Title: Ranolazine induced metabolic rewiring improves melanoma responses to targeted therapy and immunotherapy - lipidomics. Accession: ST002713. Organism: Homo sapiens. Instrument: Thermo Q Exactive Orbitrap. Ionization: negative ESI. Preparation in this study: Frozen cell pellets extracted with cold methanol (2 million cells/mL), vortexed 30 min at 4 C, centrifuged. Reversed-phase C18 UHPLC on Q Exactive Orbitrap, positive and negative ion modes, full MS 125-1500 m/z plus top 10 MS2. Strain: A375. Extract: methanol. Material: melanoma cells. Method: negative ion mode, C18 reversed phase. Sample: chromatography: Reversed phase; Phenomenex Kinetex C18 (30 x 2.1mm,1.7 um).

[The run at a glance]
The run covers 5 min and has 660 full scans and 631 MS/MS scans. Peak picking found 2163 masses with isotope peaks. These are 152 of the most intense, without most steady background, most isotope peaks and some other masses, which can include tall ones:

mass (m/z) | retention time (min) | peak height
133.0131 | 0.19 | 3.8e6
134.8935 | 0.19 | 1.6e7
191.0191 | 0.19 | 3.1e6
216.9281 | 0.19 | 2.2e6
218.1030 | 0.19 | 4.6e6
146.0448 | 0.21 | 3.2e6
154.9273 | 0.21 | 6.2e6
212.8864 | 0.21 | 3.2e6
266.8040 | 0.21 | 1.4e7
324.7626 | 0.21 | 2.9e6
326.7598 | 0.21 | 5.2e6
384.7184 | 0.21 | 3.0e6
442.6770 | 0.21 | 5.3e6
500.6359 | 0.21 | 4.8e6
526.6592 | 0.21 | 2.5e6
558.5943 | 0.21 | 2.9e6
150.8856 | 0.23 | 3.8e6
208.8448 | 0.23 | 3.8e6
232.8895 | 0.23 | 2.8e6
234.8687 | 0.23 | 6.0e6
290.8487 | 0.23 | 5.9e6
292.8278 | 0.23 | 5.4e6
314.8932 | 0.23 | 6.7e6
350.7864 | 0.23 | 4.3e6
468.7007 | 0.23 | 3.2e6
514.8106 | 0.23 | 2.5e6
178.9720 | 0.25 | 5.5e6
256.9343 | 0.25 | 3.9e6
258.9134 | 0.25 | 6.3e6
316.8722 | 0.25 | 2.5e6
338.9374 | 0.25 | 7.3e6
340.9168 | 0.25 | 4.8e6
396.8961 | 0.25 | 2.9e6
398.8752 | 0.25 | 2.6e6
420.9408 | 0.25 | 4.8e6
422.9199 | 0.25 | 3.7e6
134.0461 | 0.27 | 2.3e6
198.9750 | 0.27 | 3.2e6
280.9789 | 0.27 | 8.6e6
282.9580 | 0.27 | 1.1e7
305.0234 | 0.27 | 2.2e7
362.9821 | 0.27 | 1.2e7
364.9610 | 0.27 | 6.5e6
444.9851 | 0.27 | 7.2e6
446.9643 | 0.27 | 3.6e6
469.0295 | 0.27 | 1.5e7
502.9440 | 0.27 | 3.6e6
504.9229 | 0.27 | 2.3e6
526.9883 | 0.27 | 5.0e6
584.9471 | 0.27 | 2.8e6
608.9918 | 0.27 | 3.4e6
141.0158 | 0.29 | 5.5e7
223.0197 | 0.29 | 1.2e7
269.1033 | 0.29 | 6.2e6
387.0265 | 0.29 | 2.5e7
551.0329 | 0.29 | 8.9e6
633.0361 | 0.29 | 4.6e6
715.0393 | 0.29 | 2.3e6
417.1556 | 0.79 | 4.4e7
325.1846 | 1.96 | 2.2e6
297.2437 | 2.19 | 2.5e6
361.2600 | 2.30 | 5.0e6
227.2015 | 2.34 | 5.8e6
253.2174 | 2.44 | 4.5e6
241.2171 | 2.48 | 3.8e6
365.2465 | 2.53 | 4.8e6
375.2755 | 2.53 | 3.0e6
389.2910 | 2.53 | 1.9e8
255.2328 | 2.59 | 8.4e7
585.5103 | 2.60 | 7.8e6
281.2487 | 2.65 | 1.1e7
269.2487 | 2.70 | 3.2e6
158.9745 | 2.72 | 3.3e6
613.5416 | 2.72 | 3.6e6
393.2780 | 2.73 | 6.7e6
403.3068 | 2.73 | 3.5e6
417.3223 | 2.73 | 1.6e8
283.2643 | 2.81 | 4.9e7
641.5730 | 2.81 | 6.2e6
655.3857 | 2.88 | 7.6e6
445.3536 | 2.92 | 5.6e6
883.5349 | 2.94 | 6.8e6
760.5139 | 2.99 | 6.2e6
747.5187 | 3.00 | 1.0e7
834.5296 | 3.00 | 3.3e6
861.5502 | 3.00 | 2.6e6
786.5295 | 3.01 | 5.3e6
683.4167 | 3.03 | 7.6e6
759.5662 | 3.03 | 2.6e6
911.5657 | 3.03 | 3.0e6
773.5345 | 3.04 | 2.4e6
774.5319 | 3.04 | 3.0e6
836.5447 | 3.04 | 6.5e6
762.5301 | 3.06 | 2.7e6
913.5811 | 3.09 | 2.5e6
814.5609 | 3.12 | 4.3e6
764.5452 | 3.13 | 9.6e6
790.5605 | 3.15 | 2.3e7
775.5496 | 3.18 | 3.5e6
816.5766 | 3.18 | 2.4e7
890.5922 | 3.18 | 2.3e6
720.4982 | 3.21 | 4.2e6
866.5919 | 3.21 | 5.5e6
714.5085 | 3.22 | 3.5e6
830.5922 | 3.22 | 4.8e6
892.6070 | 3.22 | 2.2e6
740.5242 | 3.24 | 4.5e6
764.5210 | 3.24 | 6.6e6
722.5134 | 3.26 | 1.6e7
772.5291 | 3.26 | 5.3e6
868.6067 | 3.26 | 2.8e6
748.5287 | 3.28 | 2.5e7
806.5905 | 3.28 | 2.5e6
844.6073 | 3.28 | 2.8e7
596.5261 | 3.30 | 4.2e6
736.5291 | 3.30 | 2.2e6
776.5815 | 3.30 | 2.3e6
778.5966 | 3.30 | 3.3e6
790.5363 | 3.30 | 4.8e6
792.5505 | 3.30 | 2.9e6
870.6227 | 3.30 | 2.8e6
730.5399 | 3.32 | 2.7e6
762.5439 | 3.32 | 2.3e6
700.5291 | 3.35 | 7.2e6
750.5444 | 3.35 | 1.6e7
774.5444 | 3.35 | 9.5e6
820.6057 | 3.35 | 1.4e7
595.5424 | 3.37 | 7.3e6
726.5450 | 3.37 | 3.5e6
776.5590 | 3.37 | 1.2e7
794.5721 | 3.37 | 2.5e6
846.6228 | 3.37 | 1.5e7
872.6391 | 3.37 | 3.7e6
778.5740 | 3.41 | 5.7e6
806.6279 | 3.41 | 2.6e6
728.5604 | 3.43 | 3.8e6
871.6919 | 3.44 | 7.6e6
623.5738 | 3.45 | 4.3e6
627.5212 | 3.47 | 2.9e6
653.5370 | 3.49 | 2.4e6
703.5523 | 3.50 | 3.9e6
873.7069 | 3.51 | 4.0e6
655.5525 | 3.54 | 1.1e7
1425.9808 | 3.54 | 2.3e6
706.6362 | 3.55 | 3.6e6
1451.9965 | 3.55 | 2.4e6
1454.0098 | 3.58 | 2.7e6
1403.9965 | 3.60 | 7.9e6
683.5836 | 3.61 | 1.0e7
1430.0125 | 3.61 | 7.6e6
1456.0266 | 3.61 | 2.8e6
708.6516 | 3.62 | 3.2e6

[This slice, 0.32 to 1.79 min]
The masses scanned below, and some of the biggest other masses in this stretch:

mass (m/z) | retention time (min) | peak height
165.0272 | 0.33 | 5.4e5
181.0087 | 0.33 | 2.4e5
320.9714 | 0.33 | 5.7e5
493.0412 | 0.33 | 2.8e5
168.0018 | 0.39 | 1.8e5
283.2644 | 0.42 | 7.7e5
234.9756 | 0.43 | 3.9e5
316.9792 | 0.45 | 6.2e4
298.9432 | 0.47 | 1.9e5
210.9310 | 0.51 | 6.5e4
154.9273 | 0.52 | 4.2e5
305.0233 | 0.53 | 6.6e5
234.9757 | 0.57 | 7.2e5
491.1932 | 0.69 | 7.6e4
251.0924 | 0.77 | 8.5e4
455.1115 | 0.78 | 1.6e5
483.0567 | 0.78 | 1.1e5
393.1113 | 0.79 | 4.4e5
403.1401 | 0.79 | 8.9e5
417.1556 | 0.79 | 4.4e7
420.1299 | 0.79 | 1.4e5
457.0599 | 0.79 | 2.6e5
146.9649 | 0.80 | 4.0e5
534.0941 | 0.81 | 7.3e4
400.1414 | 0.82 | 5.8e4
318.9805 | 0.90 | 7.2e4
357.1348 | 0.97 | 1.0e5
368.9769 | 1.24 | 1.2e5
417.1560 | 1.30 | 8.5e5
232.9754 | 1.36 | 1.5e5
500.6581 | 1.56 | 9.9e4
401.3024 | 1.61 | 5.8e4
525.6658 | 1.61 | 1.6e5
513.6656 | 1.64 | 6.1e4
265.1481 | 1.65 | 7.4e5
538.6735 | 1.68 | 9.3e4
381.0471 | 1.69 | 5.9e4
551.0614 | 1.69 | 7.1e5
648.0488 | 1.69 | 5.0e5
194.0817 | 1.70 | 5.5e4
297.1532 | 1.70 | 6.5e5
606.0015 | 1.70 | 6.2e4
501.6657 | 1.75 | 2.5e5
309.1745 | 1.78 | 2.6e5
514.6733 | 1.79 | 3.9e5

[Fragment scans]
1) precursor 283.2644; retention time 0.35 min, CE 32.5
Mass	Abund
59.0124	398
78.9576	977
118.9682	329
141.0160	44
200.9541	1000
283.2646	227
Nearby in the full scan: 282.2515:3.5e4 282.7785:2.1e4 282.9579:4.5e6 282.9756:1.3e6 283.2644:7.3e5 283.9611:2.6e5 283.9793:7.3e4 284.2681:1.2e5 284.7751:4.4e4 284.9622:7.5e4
Likely formula C18H36O2 ([M-H]-, ion C18H35O2-). Some main peaks are unassigned, so the spectrum may be mixed. The spectrum may be mixed.

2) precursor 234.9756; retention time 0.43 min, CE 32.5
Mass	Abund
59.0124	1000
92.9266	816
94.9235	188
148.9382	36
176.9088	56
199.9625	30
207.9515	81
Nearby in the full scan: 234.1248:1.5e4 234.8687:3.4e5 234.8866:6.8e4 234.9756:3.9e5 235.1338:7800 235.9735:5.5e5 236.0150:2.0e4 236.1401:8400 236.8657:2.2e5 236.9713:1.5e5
Likely inorganic or metal-containing ion. The spectrum may be mixed.

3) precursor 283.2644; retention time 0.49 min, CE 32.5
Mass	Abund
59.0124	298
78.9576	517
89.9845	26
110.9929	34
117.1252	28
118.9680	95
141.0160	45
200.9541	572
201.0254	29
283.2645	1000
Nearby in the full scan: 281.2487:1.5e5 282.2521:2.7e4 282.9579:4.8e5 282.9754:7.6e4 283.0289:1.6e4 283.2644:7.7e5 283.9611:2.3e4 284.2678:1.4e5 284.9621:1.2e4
Likely formula C18H36O2 ([M-H]-, ion C18H35O2-).

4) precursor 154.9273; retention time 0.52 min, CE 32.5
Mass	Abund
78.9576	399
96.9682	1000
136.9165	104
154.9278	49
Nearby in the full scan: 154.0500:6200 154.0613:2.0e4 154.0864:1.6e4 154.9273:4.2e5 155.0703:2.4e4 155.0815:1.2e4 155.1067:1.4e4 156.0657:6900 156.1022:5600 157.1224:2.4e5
Likely inorganic or metal-containing ion.

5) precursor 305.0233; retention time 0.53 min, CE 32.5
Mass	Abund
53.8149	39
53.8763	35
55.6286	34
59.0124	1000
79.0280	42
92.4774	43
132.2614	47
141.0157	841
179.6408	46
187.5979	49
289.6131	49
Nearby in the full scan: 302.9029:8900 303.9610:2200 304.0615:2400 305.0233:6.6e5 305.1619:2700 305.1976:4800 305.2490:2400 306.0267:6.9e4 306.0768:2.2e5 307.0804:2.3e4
Probably not a sample metabolite as such: salt cluster ion, C8H12O8Na3-.

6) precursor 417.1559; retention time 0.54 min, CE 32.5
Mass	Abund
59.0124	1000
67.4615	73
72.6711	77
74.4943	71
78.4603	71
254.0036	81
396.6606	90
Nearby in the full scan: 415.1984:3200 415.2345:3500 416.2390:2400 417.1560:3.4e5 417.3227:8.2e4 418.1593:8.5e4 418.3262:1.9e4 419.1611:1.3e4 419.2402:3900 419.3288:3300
Likely formula C22H26O8 ([M-H]-, ion C22H25O8-).

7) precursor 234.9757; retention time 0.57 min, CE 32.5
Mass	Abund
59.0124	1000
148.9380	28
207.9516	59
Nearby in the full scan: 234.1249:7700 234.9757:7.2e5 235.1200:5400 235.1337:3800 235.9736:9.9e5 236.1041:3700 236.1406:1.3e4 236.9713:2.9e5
Likely inorganic or metal-containing ion. This scan alone may not settle the call.

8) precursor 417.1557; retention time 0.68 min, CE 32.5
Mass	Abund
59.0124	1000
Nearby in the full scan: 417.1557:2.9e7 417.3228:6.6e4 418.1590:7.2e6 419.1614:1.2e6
Composition C22H25O8-; not identified further. This scan alone may not settle the call.

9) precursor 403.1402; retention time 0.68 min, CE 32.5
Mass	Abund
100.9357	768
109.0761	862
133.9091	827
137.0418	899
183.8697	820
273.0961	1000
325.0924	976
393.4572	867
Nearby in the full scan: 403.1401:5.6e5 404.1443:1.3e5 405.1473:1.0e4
Comes out with scan 8, and the two masses fit one molecule, C20H22O6, as [M+CH3COO]- there and [M+HCOO]- here. That would make the ion C21H23O8-.

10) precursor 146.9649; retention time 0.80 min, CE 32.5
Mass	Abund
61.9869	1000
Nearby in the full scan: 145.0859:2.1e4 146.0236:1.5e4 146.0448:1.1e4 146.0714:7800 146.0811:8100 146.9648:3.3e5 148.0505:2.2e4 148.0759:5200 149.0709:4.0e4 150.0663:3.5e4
Likely inorganic or metal-containing ion.

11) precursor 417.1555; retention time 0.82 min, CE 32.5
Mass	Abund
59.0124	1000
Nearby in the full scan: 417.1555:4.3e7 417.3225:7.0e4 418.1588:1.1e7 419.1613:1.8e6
Composition C22H25O8-; not identified further. This scan alone may not settle the call.

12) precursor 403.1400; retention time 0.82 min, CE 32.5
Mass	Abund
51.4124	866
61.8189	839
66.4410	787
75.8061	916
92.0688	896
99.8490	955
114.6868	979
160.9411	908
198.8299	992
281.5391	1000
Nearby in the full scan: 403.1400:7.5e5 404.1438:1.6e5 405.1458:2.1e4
Appears at about the same time as scan 8, and the two masses fit one molecule, C20H22O6, as [M+CH3COO]- there and [M+HCOO]- here. That would make the ion C21H23O8-.

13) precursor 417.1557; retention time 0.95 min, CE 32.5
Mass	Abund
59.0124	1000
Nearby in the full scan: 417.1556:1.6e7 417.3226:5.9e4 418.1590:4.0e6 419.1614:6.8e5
Best ion formula, uncertain: C22H25O8-. This scan alone may not settle the call.

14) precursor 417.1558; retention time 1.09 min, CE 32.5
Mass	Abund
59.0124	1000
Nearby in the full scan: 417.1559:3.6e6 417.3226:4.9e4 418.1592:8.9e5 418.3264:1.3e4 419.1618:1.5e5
Composition C22H25O8-; not identified further. This scan alone may not settle the call.

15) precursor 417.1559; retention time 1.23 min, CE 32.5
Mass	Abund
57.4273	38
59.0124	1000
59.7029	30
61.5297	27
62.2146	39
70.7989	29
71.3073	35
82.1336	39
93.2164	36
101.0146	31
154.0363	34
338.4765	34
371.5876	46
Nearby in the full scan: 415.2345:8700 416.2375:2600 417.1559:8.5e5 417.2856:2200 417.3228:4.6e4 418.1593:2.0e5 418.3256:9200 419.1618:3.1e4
Composition C22H25O8-; not identified further. This scan alone may not settle the call.

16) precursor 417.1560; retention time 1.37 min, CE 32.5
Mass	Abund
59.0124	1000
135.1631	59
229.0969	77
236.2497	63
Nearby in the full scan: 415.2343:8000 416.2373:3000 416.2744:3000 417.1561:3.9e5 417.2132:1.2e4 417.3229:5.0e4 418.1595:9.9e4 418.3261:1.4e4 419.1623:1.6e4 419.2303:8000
Composition C22H25O8-; not identified further. This scan alone may not settle the call.

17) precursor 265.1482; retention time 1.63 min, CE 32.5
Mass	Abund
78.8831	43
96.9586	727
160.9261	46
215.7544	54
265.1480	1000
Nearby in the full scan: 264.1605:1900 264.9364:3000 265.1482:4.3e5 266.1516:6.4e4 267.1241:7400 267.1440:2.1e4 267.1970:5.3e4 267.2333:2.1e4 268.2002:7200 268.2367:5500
Best ion formula, uncertain: C12H25O4S-.

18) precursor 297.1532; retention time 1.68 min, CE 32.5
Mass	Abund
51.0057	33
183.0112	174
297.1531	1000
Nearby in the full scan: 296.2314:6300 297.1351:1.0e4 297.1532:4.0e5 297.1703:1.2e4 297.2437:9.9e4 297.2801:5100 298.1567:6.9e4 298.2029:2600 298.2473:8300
Best ion formula, uncertain: C16H25O3S-. This scan alone may not settle the call.
Fragment ions:
183.0112 C8H7O3S-
297.1531 C16H25O3S- (precursor)

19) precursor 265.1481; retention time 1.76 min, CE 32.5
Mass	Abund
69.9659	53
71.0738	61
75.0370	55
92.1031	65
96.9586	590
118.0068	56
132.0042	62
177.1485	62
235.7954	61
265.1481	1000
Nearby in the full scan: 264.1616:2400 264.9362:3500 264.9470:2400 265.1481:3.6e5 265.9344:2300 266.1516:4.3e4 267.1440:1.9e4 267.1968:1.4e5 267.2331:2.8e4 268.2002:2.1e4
Likely formula C12H26O4S ([M-H]-, ion C12H25O4S-).

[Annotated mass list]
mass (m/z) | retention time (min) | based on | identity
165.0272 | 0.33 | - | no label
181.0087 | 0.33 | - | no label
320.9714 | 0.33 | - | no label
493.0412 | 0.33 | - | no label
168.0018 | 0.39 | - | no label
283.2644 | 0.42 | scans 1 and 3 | probably C18H36O2 [M-H]- (the spectrum may be mixed)
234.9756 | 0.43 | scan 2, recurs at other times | probably an inorganic or metal-containing ion (perhaps background, or a peak's tail)
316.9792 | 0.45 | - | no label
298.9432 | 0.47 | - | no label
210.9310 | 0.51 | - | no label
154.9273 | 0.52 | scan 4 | probably an inorganic or metal-containing ion
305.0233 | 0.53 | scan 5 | probably a salt cluster ion
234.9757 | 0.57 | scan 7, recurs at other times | probably an inorganic or metal-containing ion (perhaps background, or a peak's tail)
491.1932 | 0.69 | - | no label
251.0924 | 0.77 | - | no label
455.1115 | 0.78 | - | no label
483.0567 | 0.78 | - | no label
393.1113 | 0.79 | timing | probably [M+Cl]- of the molecule that gives 403.1401 (tentatively C20H22O6)
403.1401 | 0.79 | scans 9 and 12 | tentatively C21H23O8- (the spectrum may be mixed), which with 417.1556, 393.1113 and 420.1299 fits [M+HCOO]- of C20H22O6
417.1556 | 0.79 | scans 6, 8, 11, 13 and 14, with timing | probably [M+CH3COO]- of the molecule that gives 403.1401 (tentatively C20H22O6)
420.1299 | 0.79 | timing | probably [M+NO3]- of the molecule that gives 403.1401 (tentatively C20H22O6)
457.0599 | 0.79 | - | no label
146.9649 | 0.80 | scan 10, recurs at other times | probably an inorganic or metal-containing ion (perhaps background, or a peak's tail)
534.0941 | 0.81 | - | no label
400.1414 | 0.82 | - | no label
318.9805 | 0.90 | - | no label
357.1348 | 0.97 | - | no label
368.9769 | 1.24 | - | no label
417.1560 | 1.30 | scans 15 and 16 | probably C22H25O8-
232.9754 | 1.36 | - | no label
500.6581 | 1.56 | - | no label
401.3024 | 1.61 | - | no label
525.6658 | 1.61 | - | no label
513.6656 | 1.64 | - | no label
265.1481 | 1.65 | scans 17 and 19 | probably C12H26O4S [M-H]-
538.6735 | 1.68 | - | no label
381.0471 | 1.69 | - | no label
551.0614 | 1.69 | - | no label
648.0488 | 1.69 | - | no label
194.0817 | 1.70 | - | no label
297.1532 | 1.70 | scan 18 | tentatively C16H25O3S-
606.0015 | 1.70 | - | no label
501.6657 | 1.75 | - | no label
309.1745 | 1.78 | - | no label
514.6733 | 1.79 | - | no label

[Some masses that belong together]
- At 0.79 min, 4 masses probably come from one molecule, C20H22O6: 403.1401 [M+HCOO]-, 417.1556 [M+CH3COO]-, 393.1113 [M+Cl]- and 420.1299 [M+NO3]-.